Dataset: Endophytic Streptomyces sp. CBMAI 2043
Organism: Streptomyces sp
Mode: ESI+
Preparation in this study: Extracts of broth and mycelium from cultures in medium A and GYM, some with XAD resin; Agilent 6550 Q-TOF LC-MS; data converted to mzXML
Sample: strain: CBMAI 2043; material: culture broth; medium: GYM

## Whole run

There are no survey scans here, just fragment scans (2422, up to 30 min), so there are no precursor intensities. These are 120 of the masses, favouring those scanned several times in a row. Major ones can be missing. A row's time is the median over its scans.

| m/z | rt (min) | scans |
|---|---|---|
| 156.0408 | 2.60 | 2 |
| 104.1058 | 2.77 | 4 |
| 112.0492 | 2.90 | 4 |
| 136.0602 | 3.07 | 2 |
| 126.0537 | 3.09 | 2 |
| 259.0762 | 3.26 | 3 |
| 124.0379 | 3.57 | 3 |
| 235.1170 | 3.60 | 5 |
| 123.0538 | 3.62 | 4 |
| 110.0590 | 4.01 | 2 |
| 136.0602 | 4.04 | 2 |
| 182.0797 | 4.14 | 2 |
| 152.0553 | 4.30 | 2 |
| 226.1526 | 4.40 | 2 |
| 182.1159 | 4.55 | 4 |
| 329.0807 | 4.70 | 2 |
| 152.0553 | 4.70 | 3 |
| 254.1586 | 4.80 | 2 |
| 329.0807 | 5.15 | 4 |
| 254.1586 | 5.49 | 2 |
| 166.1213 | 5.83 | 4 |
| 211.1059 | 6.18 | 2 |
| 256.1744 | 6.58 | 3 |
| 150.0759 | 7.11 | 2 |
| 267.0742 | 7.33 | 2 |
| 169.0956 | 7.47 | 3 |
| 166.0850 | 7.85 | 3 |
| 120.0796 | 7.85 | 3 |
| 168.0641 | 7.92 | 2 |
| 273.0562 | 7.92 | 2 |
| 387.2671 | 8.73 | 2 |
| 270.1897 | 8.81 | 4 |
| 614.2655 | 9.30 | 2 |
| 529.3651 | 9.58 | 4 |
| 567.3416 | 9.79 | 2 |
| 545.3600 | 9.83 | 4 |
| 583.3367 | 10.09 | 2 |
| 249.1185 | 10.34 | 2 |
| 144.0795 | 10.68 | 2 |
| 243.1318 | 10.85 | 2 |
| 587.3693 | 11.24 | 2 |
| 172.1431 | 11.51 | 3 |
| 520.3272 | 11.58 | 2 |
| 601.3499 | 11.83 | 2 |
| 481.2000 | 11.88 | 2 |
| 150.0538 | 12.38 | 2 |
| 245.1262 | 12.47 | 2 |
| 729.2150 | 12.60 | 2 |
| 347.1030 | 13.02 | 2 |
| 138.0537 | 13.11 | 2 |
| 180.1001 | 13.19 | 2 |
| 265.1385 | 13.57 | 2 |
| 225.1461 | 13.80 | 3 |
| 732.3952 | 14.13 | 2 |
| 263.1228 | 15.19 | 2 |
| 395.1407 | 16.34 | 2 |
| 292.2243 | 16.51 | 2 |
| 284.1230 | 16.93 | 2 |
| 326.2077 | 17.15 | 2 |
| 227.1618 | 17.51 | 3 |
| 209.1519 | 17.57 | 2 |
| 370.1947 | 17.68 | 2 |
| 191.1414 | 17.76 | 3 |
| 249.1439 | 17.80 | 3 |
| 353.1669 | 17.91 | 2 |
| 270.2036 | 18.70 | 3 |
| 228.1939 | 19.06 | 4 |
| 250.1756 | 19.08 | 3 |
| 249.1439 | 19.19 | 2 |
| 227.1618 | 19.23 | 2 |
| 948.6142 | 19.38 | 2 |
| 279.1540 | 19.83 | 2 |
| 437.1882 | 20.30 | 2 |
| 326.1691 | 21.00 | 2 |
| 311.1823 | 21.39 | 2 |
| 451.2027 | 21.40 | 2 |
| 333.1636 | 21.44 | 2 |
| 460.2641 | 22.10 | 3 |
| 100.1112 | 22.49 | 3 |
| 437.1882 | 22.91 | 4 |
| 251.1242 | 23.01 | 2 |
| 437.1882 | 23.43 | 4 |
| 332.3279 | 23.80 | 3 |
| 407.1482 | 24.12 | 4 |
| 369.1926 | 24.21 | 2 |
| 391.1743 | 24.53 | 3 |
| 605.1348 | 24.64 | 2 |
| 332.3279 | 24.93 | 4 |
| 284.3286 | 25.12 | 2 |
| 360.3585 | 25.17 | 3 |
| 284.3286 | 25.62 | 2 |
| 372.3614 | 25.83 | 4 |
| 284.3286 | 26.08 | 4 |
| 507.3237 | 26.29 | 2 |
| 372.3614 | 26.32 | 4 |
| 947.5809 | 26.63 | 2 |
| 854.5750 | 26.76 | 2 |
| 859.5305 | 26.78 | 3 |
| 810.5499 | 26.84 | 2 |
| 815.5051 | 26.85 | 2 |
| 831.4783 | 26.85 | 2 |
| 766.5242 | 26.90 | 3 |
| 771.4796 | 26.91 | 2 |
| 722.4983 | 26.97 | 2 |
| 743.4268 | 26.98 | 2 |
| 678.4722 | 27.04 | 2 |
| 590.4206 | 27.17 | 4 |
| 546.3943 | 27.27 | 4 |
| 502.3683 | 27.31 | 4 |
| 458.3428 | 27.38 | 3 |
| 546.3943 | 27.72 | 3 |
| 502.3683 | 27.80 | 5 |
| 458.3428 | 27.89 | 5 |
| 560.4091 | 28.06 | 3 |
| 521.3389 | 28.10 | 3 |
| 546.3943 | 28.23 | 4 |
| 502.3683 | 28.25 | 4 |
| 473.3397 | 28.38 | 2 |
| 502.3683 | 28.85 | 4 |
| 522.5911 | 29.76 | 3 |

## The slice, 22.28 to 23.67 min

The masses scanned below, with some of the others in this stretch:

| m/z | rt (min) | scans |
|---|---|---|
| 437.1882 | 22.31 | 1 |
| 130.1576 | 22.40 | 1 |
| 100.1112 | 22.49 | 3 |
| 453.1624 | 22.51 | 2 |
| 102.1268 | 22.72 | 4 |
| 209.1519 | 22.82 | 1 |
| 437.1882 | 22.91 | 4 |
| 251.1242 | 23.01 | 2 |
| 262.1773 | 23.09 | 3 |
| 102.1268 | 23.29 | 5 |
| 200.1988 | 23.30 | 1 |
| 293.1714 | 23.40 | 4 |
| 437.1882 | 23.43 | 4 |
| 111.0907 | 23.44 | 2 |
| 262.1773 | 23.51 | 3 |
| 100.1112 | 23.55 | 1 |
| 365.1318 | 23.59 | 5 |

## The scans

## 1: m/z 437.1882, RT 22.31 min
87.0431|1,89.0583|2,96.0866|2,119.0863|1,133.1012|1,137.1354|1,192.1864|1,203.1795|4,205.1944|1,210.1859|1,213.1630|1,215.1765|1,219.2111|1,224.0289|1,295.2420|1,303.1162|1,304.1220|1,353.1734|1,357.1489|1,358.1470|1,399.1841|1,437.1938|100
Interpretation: Fragments with one fitting formula: 133.1012 C10H13+.

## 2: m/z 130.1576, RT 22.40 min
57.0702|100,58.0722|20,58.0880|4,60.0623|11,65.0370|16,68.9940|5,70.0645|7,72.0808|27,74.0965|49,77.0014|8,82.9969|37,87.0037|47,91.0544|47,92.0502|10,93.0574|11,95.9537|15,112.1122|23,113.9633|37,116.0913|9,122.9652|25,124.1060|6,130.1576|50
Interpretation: Best ion formula, uncertain: C8H20N+. Some main peaks are unassigned, so the spectrum may be mixed.

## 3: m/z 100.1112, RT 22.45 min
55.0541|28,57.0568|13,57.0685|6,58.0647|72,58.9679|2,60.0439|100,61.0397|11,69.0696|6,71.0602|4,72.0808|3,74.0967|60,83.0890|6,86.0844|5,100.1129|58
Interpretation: Likely formula C6H13N ([M+H]+, ion C6H14N+). Confidence 0.76.
Peak assignments: 55.0541 C4H7+ loss of C2H7N | 58.0647 C3H8N+ loss of C3H6 | 69.0696 C5H9+ loss of CH5N | 74.0967 C4H12N+ loss of C2H2 | 100.1129 precursor

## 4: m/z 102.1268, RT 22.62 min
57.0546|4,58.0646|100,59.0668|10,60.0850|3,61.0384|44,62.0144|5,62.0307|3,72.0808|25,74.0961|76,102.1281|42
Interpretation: Likely formula C6H15N ([M+H]+, ion C6H16N+). Confidence 0.94.
Ranked candidates for C6H15N [M+H]+: Triethylamine, CCN(CC)CC 0.54 | none of these 0.46
Peak assignments: 58.0646 C3H8N+ loss of C3H8 | 72.0808 C4H10N+ loss of C2H6 | 74.0961 C4H12N+ loss of C2H4 | 102.1281 precursor

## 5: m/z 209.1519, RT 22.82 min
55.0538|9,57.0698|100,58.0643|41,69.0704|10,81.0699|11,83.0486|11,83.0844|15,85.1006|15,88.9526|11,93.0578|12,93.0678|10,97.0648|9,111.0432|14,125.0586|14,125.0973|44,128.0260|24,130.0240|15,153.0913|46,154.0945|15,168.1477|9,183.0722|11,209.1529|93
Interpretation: Ion formula C13H21O2+; adduct and structure open.

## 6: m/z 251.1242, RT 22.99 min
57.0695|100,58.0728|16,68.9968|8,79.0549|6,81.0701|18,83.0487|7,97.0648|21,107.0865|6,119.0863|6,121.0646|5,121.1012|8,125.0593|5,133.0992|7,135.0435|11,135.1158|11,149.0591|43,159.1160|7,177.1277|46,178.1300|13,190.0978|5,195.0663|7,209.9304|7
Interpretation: Likely formula C14H18O4 ([M+H]+, ion C14H19O4+). Confidence 0.94.
Ranked candidates for C14H18O4 [M+H]+: 3,6-ditert-butylfuro[3,2-b]furan-2,5-dione, CC(C)(C)C1=C2OC(=O)C(C(C)(C)C)=C2OC1=O 0.09 | 1,4-ditert-butylfuro[3,4-c]furan-3,6-dione, CC(C)(C)C1=C2C(=O)OC(C(C)(C)C)=C2C(=O)O1 0.07 | C=CC1(C)COC(=O)C12OC(C(C)CC)=CC2=O 0.06 | none of these 0.78
Peak assignments: 57.0695 C4H9+ | 68.9968 C3HO2+ | 79.0549 C6H7+ | 81.0701 C6H9+ | 83.0487 C5H7O+ | 97.0648 C6H9O+ | 119.0863 C9H11+ | 121.0646 C8H9O+ | 121.1012 C9H13+ | 125.0593 C7H9O2+ | 135.0435 C8H7O2+ | 135.1158 C10H15+ | 149.0591 C9H9O2+ | 159.1160 C12H15+ loss of C2H4O4 | 177.1277 C12H17O+ loss of C2H2O3

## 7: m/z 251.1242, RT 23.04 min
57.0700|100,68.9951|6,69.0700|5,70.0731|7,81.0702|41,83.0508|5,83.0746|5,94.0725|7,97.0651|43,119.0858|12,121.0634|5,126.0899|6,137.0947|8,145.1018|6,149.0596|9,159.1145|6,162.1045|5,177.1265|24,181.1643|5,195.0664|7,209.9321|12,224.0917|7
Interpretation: Likely formula C14H18O4 ([M+H]+, ion C14H19O4+). Confidence 0.94.
Ranked candidates for C14H18O4 [M+H]+: 3,6-ditert-butylfuro[3,2-b]furan-2,5-dione, CC(C)(C)C1=C2OC(=O)C(C(C)(C)C)=C2OC1=O 0.09 | 1,4-ditert-butylfuro[3,4-c]furan-3,6-dione, CC(C)(C)C1=C2C(=O)OC(C(C)(C)C)=C2C(=O)O1 0.07 | C=CC1(C)COC(=O)C12OC(C(C)CC)=CC2=O 0.06 | none of these 0.78
Peak assignments: 57.0700 C4H9+ | 69.0700 C5H9+ | 81.0702 C6H9+ | 97.0651 C6H9O+ | 119.0858 C9H11+ | 145.1018 C11H13+ | 149.0596 C9H9O2+ | 177.1265 C12H17O+ loss of C2H2O3

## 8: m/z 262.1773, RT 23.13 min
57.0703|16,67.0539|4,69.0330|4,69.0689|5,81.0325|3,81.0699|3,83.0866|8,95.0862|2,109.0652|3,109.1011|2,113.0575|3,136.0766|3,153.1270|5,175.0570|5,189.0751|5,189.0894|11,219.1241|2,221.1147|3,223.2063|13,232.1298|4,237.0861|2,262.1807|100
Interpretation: Best ion formula, uncertain: C16H24NO2+.

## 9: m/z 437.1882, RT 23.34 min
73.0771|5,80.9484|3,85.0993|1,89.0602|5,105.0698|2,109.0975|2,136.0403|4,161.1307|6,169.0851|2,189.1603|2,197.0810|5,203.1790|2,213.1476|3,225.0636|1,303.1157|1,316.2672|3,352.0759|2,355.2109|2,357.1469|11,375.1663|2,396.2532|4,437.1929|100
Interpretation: Fragments with one fitting formula: 105.0698 C8H9+, 89.0602 C4H9O2+.

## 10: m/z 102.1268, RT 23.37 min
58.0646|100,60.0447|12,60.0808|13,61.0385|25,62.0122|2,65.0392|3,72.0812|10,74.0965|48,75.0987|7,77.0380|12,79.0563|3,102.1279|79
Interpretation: [M+H]+ of C6H15N; best candidate, uncertain: Triethylamine, CCN(CC)CC. Confidence 0.63. Likely class: Organonitrogen compounds.
Ranked candidates for C6H15N [M+H]+: Triethylamine, CCN(CC)CC 0.63 | none of these 0.37
Peak assignments: 58.0646 C3H8N+ loss of C3H8 | 60.0808 C3H10N+ loss of C3H6 | 72.0812 C4H10N+ loss of C2H6 | 74.0965 C4H12N+ loss of C2H4 | 102.1279 precursor

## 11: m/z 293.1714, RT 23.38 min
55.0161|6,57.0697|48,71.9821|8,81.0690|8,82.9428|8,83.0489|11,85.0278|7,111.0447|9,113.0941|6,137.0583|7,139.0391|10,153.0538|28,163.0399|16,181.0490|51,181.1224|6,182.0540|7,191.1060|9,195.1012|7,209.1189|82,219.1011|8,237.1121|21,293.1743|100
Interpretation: Ion formula C17H25O4+; adduct and structure open. This scan alone may not settle the call. Confidence 0.91.
Peak assignments: 57.0697 C4H9+ | 81.0690 C6H9+ | 83.0489 C5H7O+ | 85.0278 C4H5O2+ | 111.0447 C6H7O2+ | 139.0391 C7H7O3+ | 153.0538 C8H9O3+ | 181.0490 C9H9O4+ | 181.1224 C11H17O2+ | 191.1060 C12H15O2+ | 195.1012 C11H15O3+ loss of C6H10O | 219.1011 C13H15O3+ loss of C4H10O | 237.1121 C13H17O4+ loss of C4H8 | 293.1743 precursor

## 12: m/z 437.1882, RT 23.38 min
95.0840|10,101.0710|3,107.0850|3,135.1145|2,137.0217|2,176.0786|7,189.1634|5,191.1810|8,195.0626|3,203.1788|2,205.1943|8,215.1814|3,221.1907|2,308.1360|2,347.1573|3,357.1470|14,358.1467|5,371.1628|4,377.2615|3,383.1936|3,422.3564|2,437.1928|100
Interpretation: Fragments with one fitting formula: 107.0850 C8H11+, 101.0710 C4H9N2O+.

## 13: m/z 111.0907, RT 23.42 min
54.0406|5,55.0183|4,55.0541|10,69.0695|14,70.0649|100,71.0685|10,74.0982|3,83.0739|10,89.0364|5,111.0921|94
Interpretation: Ion formula C6H11N2+; adduct and structure open. Confidence 1.00.
Peak assignments: 55.0541 C4H7+ loss of C2H4N2 | 69.0695 C5H9+ loss of CH2N2 | 70.0649 C4H8N+ loss of C2H3N | 111.0921 precursor

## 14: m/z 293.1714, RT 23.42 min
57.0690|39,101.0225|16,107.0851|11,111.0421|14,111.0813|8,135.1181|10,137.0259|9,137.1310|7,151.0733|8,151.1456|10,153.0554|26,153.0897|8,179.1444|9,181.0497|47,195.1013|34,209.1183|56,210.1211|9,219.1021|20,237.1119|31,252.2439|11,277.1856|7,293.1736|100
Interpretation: Ion formula C17H25O4+; adduct and structure open. This scan alone may not settle the call. Confidence 0.96.
Peak assignments: 57.0690 C4H9+ | 101.0225 C4H5O3+ | 107.0851 C8H11+ | 111.0813 C7H11O+ | 153.0554 C8H9O3+ | 181.0497 C9H9O4+ | 195.1013 C11H15O3+ loss of C6H10O | 219.1021 C13H15O3+ loss of C4H10O | 237.1119 C13H17O4+ loss of C4H8 | 293.1736 precursor

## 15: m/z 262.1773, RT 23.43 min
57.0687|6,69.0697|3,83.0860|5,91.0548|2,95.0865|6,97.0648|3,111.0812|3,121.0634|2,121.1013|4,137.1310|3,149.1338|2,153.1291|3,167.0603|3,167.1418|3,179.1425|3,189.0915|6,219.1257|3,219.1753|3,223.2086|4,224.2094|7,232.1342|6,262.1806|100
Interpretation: Best ion formula, uncertain: C16H24NO2+.

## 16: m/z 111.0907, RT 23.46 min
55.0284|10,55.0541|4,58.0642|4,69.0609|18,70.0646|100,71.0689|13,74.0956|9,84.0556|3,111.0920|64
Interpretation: Ion formula C6H11N2+; adduct and structure open. Confidence 1.00.
Peak assignments: 55.0284 C2H3N2+ loss of C4H8 | 55.0541 C4H7+ loss of C2H4N2 | 70.0646 C4H8N+ loss of C2H3N | 111.0920 precursor

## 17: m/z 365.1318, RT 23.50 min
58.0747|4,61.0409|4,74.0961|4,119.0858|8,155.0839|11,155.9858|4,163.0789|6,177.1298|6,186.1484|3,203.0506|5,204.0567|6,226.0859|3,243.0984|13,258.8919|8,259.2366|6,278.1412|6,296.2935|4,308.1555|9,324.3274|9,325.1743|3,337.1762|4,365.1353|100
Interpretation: Fragments with one fitting formula: 119.0858 C9H11+, 74.0961 C4H12N+.

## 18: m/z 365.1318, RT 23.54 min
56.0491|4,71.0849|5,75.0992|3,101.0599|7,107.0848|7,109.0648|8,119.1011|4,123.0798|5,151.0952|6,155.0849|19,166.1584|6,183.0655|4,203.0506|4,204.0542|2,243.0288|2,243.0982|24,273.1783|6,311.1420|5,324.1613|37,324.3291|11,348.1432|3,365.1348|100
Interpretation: Fragments with one fitting formula: 155.0849 C12H11+, 109.0648 C7H9O+, 101.0599 C5H9O2+, 71.0849 C5H11+, 56.0491 C3H6N+.

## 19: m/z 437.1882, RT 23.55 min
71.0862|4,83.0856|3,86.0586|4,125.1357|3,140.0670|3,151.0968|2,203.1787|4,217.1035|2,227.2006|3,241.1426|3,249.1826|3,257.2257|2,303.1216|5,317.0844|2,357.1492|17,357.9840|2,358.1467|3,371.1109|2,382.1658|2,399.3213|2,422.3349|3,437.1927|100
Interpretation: Fragments with one fitting formula: 83.0856 C6H11+.

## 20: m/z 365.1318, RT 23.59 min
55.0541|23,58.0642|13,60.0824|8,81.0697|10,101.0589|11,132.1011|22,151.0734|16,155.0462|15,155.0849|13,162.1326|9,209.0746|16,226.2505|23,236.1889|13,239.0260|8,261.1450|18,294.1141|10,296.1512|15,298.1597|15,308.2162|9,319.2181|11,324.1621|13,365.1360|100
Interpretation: Fragments with one fitting formula: 155.0849 C12H11+, 81.0697 C6H9+, 55.0541 C4H7+.

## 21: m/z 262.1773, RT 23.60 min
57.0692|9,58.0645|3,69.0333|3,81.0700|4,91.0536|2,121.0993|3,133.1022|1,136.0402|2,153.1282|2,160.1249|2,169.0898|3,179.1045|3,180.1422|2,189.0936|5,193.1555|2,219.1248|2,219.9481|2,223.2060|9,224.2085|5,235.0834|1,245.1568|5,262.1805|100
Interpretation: Best ion formula, uncertain: C16H24NO2+.

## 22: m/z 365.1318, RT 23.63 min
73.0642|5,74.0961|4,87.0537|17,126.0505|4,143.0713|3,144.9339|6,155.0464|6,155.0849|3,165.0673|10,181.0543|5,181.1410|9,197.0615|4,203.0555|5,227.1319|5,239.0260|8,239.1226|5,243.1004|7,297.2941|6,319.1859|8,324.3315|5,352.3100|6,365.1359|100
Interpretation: Fragments with one fitting formula: 155.0849 C12H11+, 74.0961 C4H12N+.

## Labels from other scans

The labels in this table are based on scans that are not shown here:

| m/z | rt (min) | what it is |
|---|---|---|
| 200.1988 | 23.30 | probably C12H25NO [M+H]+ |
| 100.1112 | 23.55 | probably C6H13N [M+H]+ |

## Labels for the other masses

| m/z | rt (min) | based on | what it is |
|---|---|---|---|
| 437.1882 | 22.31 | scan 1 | not assigned |
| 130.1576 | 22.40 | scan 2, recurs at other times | tentatively C8H20N+ (the spectrum may be mixed) (perhaps background, or a peak's tail) |
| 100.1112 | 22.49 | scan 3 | probably C6H13N [M+H]+ |
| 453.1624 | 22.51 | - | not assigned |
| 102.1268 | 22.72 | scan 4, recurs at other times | probably C6H15N [M+H]+ (perhaps background, or a peak's tail) |
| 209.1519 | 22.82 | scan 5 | probably C13H21O2+ |
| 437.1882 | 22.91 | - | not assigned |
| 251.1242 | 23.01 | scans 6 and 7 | probably C14H18O4 [M+H]+ |
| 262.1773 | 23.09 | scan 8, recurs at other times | tentatively C16H24NO2+ (perhaps background, or a peak's tail) |
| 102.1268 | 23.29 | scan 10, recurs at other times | tentatively Triethylamine, C6H15N [M+H]+, usually a lab contaminant (perhaps background, or a peak's tail) |
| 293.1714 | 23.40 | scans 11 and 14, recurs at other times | probably C17H25O4+ (perhaps background, or a peak's tail) |
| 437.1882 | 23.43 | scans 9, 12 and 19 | not assigned |
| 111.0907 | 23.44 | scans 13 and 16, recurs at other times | C6H11N2+ (perhaps background, or a peak's tail) |
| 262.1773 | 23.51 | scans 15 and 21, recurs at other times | tentatively C16H24NO2+ (perhaps background, or a peak's tail) |
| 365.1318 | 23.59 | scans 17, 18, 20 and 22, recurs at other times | not assigned (perhaps background, or a peak's tail) |